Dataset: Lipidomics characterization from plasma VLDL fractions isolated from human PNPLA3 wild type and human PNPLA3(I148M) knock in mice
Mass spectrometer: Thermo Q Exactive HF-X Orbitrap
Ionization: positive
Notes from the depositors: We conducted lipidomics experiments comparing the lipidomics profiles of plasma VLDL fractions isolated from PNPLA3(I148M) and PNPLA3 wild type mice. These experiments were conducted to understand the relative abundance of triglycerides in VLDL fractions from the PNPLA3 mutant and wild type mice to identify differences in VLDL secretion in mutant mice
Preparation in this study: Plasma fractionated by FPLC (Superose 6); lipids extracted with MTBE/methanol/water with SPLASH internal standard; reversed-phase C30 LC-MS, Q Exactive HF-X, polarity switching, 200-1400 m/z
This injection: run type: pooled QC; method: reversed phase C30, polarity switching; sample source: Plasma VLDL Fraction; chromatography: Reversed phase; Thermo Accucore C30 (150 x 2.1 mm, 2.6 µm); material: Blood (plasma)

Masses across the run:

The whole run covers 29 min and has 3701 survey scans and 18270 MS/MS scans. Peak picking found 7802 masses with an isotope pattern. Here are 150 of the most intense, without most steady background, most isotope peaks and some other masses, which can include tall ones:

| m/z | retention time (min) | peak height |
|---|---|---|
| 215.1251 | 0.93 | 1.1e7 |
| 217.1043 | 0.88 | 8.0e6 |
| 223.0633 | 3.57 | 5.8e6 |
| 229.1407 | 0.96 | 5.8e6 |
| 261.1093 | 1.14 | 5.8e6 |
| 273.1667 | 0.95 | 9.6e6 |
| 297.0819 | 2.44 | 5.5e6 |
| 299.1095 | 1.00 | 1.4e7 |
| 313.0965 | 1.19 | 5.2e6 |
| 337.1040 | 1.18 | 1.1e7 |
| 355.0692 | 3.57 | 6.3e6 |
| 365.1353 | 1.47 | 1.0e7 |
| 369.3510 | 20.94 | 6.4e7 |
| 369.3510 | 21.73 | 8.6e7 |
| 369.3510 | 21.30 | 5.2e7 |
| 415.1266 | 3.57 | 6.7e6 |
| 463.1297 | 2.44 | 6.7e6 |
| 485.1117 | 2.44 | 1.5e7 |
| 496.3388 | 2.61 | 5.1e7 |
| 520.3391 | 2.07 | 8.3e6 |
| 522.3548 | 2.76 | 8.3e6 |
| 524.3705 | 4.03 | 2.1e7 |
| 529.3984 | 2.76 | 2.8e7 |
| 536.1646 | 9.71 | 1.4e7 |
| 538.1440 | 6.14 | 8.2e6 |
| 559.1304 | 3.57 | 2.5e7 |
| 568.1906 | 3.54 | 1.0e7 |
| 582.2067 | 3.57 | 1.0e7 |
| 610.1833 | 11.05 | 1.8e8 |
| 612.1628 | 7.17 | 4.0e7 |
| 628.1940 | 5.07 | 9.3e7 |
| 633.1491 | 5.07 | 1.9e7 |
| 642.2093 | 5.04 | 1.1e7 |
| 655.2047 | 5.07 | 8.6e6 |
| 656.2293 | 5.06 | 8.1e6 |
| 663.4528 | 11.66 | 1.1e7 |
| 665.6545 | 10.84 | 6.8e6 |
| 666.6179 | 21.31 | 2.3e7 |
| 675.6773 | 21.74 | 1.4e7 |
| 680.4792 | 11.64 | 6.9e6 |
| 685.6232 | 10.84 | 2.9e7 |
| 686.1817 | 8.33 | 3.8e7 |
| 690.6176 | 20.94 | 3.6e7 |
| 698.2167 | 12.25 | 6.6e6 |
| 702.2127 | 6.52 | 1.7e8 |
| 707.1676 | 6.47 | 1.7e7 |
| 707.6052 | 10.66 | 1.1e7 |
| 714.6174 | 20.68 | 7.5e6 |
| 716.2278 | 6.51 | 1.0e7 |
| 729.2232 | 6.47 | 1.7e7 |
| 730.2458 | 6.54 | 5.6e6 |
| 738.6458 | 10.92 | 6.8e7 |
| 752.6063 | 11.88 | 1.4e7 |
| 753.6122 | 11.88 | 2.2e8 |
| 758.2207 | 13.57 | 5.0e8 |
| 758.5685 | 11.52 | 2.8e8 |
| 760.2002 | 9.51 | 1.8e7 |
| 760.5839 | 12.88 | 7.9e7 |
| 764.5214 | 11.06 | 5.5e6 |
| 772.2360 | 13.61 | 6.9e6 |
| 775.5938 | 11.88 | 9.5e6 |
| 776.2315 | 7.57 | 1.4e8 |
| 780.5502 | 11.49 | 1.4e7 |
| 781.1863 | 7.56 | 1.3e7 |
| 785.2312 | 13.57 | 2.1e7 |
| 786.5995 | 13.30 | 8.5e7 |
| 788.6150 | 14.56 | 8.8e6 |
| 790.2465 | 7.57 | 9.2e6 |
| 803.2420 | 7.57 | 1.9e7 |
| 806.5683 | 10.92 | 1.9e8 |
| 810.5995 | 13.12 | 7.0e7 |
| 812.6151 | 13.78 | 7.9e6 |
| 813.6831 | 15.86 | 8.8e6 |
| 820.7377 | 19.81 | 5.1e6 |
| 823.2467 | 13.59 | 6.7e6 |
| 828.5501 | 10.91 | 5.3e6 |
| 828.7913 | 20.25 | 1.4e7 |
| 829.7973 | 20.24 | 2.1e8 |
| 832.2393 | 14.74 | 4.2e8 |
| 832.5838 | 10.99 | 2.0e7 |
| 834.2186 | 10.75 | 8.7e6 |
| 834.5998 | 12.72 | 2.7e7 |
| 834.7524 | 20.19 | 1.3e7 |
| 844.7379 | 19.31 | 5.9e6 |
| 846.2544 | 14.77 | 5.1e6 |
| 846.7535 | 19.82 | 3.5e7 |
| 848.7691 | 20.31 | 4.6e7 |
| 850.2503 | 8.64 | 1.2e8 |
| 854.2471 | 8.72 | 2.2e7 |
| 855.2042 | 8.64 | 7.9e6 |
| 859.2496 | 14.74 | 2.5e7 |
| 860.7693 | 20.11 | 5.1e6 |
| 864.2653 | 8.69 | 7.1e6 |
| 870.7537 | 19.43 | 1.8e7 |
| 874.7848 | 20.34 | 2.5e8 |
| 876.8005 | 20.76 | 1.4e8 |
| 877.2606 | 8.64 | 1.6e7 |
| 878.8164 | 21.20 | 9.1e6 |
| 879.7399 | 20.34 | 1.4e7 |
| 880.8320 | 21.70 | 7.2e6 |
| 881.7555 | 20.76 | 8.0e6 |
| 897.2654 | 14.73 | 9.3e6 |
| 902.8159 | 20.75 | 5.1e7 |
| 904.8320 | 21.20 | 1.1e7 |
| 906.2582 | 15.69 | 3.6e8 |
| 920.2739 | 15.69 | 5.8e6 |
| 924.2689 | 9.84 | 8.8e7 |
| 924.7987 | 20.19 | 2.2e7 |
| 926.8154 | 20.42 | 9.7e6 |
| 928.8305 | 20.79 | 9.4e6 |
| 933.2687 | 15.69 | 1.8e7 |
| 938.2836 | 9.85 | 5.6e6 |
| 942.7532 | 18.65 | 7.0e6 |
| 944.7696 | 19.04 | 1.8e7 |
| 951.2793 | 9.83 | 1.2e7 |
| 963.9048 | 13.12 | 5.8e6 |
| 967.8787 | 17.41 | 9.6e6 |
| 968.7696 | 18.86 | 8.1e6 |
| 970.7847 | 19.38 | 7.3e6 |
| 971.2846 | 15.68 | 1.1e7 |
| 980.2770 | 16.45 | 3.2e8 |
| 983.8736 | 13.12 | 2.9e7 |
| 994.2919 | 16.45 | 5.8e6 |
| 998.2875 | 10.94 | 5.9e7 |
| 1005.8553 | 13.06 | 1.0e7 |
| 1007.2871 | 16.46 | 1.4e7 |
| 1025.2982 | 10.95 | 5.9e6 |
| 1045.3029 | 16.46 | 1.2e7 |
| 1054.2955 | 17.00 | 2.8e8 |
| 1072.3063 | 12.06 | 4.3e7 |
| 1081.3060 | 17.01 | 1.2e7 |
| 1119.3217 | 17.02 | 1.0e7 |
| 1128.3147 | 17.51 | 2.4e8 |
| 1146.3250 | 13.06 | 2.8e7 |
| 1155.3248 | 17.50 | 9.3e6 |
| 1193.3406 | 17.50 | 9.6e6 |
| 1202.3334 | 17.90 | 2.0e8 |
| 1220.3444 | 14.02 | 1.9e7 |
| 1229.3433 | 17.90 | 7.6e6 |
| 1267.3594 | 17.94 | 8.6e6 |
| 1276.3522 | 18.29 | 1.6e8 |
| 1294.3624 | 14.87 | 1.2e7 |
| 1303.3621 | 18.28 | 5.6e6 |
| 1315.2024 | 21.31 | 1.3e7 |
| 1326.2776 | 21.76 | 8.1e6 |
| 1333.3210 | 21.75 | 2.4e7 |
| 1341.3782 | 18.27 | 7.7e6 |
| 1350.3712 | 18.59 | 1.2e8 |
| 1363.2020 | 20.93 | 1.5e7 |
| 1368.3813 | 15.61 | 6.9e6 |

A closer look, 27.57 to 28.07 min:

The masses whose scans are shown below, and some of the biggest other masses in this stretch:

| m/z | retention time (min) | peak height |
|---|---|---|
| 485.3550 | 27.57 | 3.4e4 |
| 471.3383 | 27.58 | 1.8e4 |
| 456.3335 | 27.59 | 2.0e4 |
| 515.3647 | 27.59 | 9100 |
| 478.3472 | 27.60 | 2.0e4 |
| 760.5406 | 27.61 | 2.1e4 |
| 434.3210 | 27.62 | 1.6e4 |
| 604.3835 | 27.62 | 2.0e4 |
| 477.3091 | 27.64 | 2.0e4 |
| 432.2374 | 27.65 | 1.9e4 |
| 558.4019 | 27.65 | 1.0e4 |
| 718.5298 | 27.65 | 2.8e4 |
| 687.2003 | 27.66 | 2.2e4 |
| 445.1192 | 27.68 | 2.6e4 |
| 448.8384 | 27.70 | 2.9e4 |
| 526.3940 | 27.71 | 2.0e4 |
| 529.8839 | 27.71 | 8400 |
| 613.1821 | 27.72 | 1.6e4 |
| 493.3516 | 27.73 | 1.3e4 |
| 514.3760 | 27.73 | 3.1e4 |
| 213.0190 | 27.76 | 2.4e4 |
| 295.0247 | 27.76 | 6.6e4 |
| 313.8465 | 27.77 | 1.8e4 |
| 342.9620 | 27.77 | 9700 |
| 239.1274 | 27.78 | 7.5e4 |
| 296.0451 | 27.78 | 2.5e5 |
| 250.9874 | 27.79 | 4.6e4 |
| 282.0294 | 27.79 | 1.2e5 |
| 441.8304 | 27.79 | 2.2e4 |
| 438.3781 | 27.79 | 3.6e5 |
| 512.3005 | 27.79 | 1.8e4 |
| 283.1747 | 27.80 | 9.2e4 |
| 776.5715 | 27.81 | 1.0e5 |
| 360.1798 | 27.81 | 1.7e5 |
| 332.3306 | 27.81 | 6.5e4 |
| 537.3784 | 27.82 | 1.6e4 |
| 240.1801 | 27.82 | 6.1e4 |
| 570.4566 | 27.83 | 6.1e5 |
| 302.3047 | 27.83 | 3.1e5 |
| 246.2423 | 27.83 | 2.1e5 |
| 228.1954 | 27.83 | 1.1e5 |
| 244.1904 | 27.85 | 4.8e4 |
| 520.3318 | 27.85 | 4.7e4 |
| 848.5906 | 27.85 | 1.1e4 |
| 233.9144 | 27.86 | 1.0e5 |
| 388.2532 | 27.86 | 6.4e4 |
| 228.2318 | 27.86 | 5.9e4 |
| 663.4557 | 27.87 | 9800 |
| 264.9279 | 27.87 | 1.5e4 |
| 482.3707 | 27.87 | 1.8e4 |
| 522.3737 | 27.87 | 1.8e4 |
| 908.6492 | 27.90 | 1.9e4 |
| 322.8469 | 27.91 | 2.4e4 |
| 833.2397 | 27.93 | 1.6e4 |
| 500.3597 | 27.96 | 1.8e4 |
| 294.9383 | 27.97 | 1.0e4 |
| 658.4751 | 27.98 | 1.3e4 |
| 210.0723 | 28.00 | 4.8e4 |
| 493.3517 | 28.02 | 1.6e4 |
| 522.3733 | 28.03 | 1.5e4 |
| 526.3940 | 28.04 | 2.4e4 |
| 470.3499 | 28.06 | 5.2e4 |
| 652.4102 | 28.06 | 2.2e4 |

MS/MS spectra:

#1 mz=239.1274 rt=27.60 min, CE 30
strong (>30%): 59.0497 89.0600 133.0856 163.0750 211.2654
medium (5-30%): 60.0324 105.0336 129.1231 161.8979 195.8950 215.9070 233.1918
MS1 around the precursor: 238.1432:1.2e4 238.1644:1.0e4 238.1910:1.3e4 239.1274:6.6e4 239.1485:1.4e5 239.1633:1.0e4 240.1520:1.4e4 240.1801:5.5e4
C13H19O4+; most likely C13H18O4 as [M+H]+. No structure assigned. Estimated probability 0.73. The spectrum may be mixed.
Peak formulas, by exact mass: 163.0750 C10H11O2+ (loss of C3H8O2); 133.0856 C6H13O3+; 105.0336 C7H5O+; 89.0600 C4H9O2+; 59.0497 C3H7O+

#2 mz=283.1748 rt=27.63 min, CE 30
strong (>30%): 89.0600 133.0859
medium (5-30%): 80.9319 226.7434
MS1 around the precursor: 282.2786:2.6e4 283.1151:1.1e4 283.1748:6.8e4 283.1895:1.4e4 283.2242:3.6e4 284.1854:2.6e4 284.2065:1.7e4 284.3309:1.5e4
[M+H]+ of C12H26O7; best candidate, uncertain: Hexaethylene glycol, OCCOCCOCCOCCOCCOCCO. Estimated probability 0.54. Likely class: Organooxygen compounds. The spectrum may be mixed.
Peak formulas, by exact mass: 133.0859 C6H13O3+; 89.0600 C4H9O2+
Possible structures for C12H26O7 [M+H]+ (probability): Hexaethylene glycol, OCCOCCOCCOCCOCCOCCO, p=54%; something else, p=46%

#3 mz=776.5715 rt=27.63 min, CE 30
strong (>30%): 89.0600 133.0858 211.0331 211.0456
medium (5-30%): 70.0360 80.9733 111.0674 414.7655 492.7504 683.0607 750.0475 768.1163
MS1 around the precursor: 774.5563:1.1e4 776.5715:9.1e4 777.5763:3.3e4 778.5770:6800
Small ions: 133.0858 C6H13O3+, 89.0600 C4H9O2+. No formula scored well. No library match.

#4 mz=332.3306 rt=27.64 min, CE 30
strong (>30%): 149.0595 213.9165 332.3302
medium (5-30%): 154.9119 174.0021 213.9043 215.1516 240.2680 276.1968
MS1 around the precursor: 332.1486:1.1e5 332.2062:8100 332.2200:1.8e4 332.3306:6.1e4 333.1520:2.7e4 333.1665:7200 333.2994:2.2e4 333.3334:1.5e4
Ion formula probably C23H42N+. Some main peaks are unassigned, so the spectrum may be mixed. The spectrum may be mixed.

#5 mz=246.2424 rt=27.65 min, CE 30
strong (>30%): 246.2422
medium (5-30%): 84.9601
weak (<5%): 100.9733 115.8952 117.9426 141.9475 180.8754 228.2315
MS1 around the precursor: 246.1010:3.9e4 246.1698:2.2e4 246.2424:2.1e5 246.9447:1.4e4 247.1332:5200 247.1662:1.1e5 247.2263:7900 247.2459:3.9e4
Ion formula probably C14H32NO2+.

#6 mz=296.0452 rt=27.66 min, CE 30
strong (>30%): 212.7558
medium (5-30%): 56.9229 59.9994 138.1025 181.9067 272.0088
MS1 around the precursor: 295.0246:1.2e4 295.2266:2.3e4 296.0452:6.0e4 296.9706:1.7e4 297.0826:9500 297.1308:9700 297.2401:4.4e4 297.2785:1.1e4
Reads as inorganic or metal-containing ion. Estimated probability 0.65.

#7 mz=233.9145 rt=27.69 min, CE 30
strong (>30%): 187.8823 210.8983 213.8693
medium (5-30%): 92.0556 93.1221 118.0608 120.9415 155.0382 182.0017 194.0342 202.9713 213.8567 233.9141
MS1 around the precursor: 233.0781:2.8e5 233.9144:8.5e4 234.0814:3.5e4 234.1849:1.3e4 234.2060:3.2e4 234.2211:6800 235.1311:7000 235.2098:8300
Reads as inorganic or metal-containing ion. Estimated probability 0.80. The spectrum may be mixed.

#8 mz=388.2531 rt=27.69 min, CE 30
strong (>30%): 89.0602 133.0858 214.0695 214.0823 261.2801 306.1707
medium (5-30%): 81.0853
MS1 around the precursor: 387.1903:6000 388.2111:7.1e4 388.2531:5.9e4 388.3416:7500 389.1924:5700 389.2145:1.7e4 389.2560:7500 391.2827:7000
[M+NH4]+ of C16H34O9; best candidate, uncertain: Octaethylene glycol, OCCOCCOCCOCCOCCOCCOCCOCCO. Estimated probability 0.65. The spectrum may be mixed.
Peak formulas, by exact mass: 133.0858 C6H13O3+; 89.0602 C4H9O2+
Possible structures for C16H34O9 [M+NH4]+ (probability): Octaethylene glycol, OCCOCCOCCOCCOCCOCCOCCOCCO, p=65%; something else, p=35%

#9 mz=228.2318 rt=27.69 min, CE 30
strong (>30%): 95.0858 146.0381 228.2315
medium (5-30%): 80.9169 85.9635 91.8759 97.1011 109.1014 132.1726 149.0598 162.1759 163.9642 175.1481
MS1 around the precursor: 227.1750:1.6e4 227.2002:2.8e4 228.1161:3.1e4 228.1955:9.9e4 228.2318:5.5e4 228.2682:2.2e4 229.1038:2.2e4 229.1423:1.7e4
Ion formula probably C14H30NO+. This spectrum alone may not be enough to confirm it. Some main peaks are unassigned, so the spectrum may be mixed. The spectrum may be mixed.

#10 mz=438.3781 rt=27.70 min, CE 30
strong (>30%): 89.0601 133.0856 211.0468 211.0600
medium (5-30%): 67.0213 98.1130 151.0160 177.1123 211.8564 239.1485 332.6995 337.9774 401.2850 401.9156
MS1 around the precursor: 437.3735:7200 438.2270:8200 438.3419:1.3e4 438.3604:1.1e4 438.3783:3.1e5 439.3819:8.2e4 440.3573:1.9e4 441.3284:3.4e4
Ion formula probably C23H52NO6+. This spectrum alone may not be enough to confirm it.

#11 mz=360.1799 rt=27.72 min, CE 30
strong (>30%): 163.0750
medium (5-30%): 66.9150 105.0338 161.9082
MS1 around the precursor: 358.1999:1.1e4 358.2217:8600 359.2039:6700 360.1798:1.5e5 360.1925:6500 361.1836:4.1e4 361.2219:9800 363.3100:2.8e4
Ion formula probably C20H26NO5+. Estimated probability 0.86.
Peak formulas, by exact mass: 163.0750 C10H11O2+; 105.0338 C7H5O+
Possible structures for C20H22O5 [M+NH4]+ (probability): Di(propylene glycol) dibenzoate, CC(COCC(C)OC(=O)c1ccccc1)OC(=O)c1ccccc1, p=36%; 2-(2-benzoyloxypropoxy)propyl benzoate, CC(COC(=O)c1ccccc1)OCC(C)OC(=O)c1ccccc1, p=6%; something else, p=58%

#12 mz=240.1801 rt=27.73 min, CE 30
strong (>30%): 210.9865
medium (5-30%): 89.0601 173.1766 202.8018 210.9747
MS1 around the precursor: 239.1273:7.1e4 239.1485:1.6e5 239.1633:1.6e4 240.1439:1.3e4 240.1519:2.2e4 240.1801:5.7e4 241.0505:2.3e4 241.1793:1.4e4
Small ions: 173.1766 C8H21N4+. No formula scored well. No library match. The spectrum may be mixed.

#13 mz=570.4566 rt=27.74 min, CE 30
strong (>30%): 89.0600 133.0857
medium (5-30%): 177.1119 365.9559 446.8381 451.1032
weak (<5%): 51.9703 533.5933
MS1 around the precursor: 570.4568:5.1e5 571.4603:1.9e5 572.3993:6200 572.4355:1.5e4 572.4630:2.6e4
C29H64NO9+; most likely C29H60O9 as [M+NH4]+. No structure assigned. Estimated probability 0.93. Likely class: Organooxygen compounds.
Peak formulas, by exact mass: 177.1119 C8H17O4+; 133.0857 C6H13O3+; 89.0600 C4H9O2+
Possible structures for C29H60O9 [M+NH4]+ (probability): CCCCCCCCCCCC(C)OCCOCCOCCOCCOCCOCCOCCOCCO, p=26%; CCCCCCCCCCCCCOCCOCCOCCOCCOCCOCCOCCOCCO, p=14%; CCCCCCCCCCC(CC)OCCOCCOCCOCCOCCOCCOCCOCCO (in silico), p=4%; CCCCCCC(CCCCCC)OCCOCCOCCOCCOCCOCCOCCOCCO (in silico), p=3%; something else, p=53%

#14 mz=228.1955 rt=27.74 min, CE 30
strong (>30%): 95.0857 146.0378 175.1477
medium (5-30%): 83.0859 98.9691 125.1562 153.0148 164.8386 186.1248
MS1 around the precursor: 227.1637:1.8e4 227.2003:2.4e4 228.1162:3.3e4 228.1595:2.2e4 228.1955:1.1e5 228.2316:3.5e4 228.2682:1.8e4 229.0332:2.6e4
Ion formula probably C13H26NO2+. A better scan would help confirm this. Some main peaks are unassigned, so the spectrum may be mixed. The spectrum may be mixed.

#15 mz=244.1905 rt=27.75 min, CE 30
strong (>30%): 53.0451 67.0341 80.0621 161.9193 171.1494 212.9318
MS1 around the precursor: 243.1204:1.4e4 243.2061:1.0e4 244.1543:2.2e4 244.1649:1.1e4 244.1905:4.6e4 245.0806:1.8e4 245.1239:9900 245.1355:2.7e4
Ion formula probably C13H26NO3+. Some main peaks are unassigned, so the spectrum may be mixed.

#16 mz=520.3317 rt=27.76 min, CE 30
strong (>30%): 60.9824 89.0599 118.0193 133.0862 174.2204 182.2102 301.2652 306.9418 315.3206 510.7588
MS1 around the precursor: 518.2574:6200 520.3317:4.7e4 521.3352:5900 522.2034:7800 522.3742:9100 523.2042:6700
Likely undecaethylene glycol, OCCOCCOCCOCCOCCOCCOCCOCCOCCOCCOCCO (C22H46O12, [M+NH4]+). Some main peaks are unassigned, so the spectrum may be mixed.

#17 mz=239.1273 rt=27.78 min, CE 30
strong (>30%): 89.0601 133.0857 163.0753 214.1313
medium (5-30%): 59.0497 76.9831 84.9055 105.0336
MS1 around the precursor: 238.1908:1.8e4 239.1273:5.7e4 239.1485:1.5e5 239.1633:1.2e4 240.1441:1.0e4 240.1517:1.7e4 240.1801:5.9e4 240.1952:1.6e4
C13H19O4+; most likely C13H18O4 as [M+H]+. No structure assigned. Estimated probability 0.73. The spectrum may be mixed.
Peak formulas, by exact mass: 163.0753 C10H11O2+ (loss of C3H8O2); 133.0857 C6H13O3+; 105.0336 C7H5O+; 89.0601 C4H9O2+; 59.0497 C3H7O+

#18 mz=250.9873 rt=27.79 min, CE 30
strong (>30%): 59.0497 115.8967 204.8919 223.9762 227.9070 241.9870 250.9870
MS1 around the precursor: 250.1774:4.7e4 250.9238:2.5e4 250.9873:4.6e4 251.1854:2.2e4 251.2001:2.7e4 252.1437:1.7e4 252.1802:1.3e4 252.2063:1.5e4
Reads as inorganic or metal-containing ion. Estimated probability 0.80. The spectrum may be mixed.

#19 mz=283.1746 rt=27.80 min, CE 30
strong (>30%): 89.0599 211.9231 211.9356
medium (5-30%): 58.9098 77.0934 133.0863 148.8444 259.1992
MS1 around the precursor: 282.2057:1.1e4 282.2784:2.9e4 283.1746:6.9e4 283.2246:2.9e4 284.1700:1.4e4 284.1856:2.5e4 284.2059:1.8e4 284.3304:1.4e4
Composition C12H27O7+; not identified further. Some main peaks are unassigned, so the spectrum may be mixed. The spectrum may be mixed.

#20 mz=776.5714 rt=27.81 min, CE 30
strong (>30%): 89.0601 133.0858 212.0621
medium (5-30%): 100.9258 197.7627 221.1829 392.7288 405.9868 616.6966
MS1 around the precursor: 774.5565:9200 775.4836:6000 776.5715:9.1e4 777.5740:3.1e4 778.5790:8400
Small ions: 133.0858 C6H13O3+, 89.0601 C4H9O2+. No formula scored well. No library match.

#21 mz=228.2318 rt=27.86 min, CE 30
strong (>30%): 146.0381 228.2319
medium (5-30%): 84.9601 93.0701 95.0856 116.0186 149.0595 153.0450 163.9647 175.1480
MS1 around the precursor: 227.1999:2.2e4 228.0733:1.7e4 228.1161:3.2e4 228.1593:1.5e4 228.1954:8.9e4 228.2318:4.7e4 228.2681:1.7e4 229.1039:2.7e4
Ion formula probably C14H30NO+. Some main peaks are unassigned, so the spectrum may be mixed. The spectrum may be mixed.

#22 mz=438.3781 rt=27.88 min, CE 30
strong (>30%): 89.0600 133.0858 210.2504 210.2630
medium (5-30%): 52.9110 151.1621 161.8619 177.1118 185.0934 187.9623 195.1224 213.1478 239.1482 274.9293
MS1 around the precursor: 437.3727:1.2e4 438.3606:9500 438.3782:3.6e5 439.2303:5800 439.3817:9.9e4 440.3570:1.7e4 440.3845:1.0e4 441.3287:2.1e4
Ion formula probably C23H52NO6+. This spectrum alone may not be enough to confirm it. Estimated probability 0.69.
Peak formulas, by exact mass: 213.1478 C12H21O3+; 195.1224 C8H19O5+
Possible structures for C23H48O6 [M+NH4]+ (probability): 2-[2-[2-[2-(2-tridecoxyethoxy)ethoxy]ethoxy]ethoxy]ethanol, CCCCCCCCCCCCCOCCOCCOCCOCCOCCO, p=11%; CCCCCCCCCCCC(C)OCCOCCOCCOCCOCCO (in silico), p=7%; something else, p=82%

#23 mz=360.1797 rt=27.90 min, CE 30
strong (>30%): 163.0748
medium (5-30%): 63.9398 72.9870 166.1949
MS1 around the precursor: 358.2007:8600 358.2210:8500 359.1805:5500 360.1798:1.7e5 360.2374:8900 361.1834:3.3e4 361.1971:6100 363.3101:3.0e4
Ion formula probably C20H26NO5+. Estimated probability 0.64.
Peak formulas, by exact mass: 163.0748 C10H11O2+

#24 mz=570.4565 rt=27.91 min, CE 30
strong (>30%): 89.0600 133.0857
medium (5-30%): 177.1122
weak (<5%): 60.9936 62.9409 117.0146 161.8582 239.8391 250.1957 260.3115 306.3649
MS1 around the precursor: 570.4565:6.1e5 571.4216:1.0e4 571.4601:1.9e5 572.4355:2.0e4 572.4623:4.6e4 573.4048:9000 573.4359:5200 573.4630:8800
C29H64NO9+; most likely C29H60O9 as [M+NH4]+. No structure assigned. Estimated probability 0.93. Likely class: Organooxygen compounds.
Peak formulas, by exact mass: 177.1122 C8H17O4+; 133.0857 C6H13O3+; 89.0600 C4H9O2+
Possible structures for C29H60O9 [M+NH4]+ (probability): CCCCCCCCCCCC(C)OCCOCCOCCOCCOCCOCCOCCOCCO, p=26%; CCCCCCCCCCCCCOCCOCCOCCOCCOCCOCCOCCOCCO, p=14%; CCCCCCCCCCC(CC)OCCOCCOCCOCCOCCOCCOCCOCCO (in silico), p=4%; CCCCCCC(CCCCCC)OCCOCCOCCOCCOCCOCCOCCOCCO (in silico), p=3%; something else, p=53%

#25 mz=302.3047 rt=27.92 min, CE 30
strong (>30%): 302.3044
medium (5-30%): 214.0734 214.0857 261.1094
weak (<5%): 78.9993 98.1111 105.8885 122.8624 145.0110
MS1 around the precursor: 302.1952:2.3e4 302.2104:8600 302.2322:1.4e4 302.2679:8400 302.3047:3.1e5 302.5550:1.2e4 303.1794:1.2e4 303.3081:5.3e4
Ion formula probably C18H40NO2+.

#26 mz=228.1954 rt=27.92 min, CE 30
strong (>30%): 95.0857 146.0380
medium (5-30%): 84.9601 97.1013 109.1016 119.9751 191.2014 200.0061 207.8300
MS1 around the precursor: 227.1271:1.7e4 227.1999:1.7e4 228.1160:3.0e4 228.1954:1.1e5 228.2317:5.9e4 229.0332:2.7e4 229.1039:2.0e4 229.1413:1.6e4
Ion formula probably C13H26NO2+. Some main peaks are unassigned, so the spectrum may be mixed. The spectrum may be mixed.

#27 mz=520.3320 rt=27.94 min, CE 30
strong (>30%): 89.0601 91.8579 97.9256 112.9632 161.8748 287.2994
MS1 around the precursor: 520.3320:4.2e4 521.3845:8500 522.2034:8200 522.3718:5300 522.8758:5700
Likely undecaethylene glycol, OCCOCCOCCOCCOCCOCCOCCOCCOCCOCCOCCO (C22H46O12, [M+NH4]+). Some main peaks are unassigned, so the spectrum may be mixed.

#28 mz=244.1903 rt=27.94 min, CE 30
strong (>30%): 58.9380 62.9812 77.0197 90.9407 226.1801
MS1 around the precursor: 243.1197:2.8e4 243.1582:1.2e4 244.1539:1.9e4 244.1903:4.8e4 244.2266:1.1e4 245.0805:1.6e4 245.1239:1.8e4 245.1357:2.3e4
Composition C13H26NO3+; not identified further. Some main peaks are unassigned, so the spectrum may be mixed.

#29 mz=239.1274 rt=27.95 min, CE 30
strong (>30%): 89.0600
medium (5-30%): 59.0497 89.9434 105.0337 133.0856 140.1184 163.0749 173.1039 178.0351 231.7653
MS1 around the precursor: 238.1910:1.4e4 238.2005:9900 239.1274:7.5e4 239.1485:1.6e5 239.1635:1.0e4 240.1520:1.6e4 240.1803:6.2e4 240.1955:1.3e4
C13H19O4+; most likely C13H18O4 as [M+H]+. No structure assigned. Estimated probability 0.92. Likely class: Benzene and substituted derivatives.
Peak formulas, by exact mass: 163.0749 C10H11O2+ (loss of C3H8O2); 133.0856 C6H13O3+; 105.0337 C7H5O+; 89.0600 C4H9O2+; 59.0497 C3H7O+

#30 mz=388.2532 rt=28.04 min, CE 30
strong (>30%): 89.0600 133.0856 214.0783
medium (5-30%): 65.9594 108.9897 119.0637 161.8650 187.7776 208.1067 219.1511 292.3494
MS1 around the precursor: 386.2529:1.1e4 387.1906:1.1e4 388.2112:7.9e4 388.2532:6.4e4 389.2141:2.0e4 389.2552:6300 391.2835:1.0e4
Ion formula probably C16H38NO9+. Some main peaks are unassigned, so the spectrum may be mixed. The spectrum may be mixed.

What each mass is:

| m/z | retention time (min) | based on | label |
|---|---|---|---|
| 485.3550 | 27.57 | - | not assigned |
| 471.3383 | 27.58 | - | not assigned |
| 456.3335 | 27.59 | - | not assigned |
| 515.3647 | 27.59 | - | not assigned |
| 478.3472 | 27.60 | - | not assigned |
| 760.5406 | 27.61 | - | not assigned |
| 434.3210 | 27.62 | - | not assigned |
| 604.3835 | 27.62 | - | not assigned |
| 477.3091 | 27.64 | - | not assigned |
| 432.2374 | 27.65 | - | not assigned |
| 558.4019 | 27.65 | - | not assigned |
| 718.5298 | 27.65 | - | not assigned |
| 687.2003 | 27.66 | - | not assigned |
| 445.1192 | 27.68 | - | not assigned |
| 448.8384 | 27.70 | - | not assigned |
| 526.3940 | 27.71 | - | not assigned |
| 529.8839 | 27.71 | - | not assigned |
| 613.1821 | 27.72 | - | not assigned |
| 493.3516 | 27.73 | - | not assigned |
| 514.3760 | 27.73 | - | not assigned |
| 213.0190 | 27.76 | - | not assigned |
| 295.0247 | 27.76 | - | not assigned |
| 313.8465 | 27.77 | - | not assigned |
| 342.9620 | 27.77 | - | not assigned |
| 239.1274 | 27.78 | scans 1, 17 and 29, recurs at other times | probably C13H18O4 [M+H]+ (the spectrum may be mixed) (perhaps background, or a peak's tail) |
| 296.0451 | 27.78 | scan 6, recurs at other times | probably an inorganic or metal-containing ion (perhaps background, or a peak's tail) |
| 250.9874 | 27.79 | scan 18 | probably an inorganic or metal-containing ion |
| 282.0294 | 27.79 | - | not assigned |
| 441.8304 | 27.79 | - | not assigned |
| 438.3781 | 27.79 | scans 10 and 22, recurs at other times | tentatively C23H52NO6+ (perhaps background, or a peak's tail) |
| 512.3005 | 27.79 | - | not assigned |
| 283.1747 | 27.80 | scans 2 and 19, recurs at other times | tentatively Hexaethylene glycol, C12H26O7 [M+H]+ (the spectrum may be mixed), usually a lab contaminant (perhaps background, or a peak's tail) |
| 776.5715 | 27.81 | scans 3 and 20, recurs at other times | not assigned (perhaps background, or a peak's tail) |
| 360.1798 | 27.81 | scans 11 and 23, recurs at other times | tentatively C20H26NO5+ (perhaps background, or a peak's tail) |
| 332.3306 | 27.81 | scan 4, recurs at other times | tentatively C23H42N+ (the spectrum may be mixed) (perhaps background, or a peak's tail) |
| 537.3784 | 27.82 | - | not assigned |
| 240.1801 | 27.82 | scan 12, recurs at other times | not assigned (perhaps background, or a peak's tail) |
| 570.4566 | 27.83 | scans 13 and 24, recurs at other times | probably C29H60O9 [M+NH4]+ (perhaps background, or a peak's tail) |
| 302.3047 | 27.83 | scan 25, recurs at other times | tentatively C18H40NO2+ (perhaps background, or a peak's tail) |
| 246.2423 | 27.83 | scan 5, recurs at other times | tentatively C14H32NO2+ (perhaps background, or a peak's tail) |
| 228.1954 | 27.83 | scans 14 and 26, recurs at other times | tentatively C13H26NO2+ (the spectrum may be mixed) (perhaps background, or a peak's tail) |
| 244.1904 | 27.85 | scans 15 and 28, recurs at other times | tentatively C13H26NO3+ (the spectrum may be mixed) (perhaps background, or a peak's tail) |
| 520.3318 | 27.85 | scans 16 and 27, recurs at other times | likely undecaethylene glycol, C22H46O12 [M+NH4]+ (the spectrum may be mixed), usually a lab contaminant (perhaps background, or a peak's tail) |
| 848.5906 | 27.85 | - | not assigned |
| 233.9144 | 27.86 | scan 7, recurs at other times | probably an inorganic or metal-containing ion (perhaps background, or a peak's tail) |
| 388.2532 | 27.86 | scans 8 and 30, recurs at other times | tentatively Octaethylene glycol, C16H34O9 [M+NH4]+ (the spectrum may be mixed), usually a lab contaminant (perhaps background, or a peak's tail) |
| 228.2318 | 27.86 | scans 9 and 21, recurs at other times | tentatively C14H30NO+ (the spectrum may be mixed) (perhaps background, or a peak's tail) |
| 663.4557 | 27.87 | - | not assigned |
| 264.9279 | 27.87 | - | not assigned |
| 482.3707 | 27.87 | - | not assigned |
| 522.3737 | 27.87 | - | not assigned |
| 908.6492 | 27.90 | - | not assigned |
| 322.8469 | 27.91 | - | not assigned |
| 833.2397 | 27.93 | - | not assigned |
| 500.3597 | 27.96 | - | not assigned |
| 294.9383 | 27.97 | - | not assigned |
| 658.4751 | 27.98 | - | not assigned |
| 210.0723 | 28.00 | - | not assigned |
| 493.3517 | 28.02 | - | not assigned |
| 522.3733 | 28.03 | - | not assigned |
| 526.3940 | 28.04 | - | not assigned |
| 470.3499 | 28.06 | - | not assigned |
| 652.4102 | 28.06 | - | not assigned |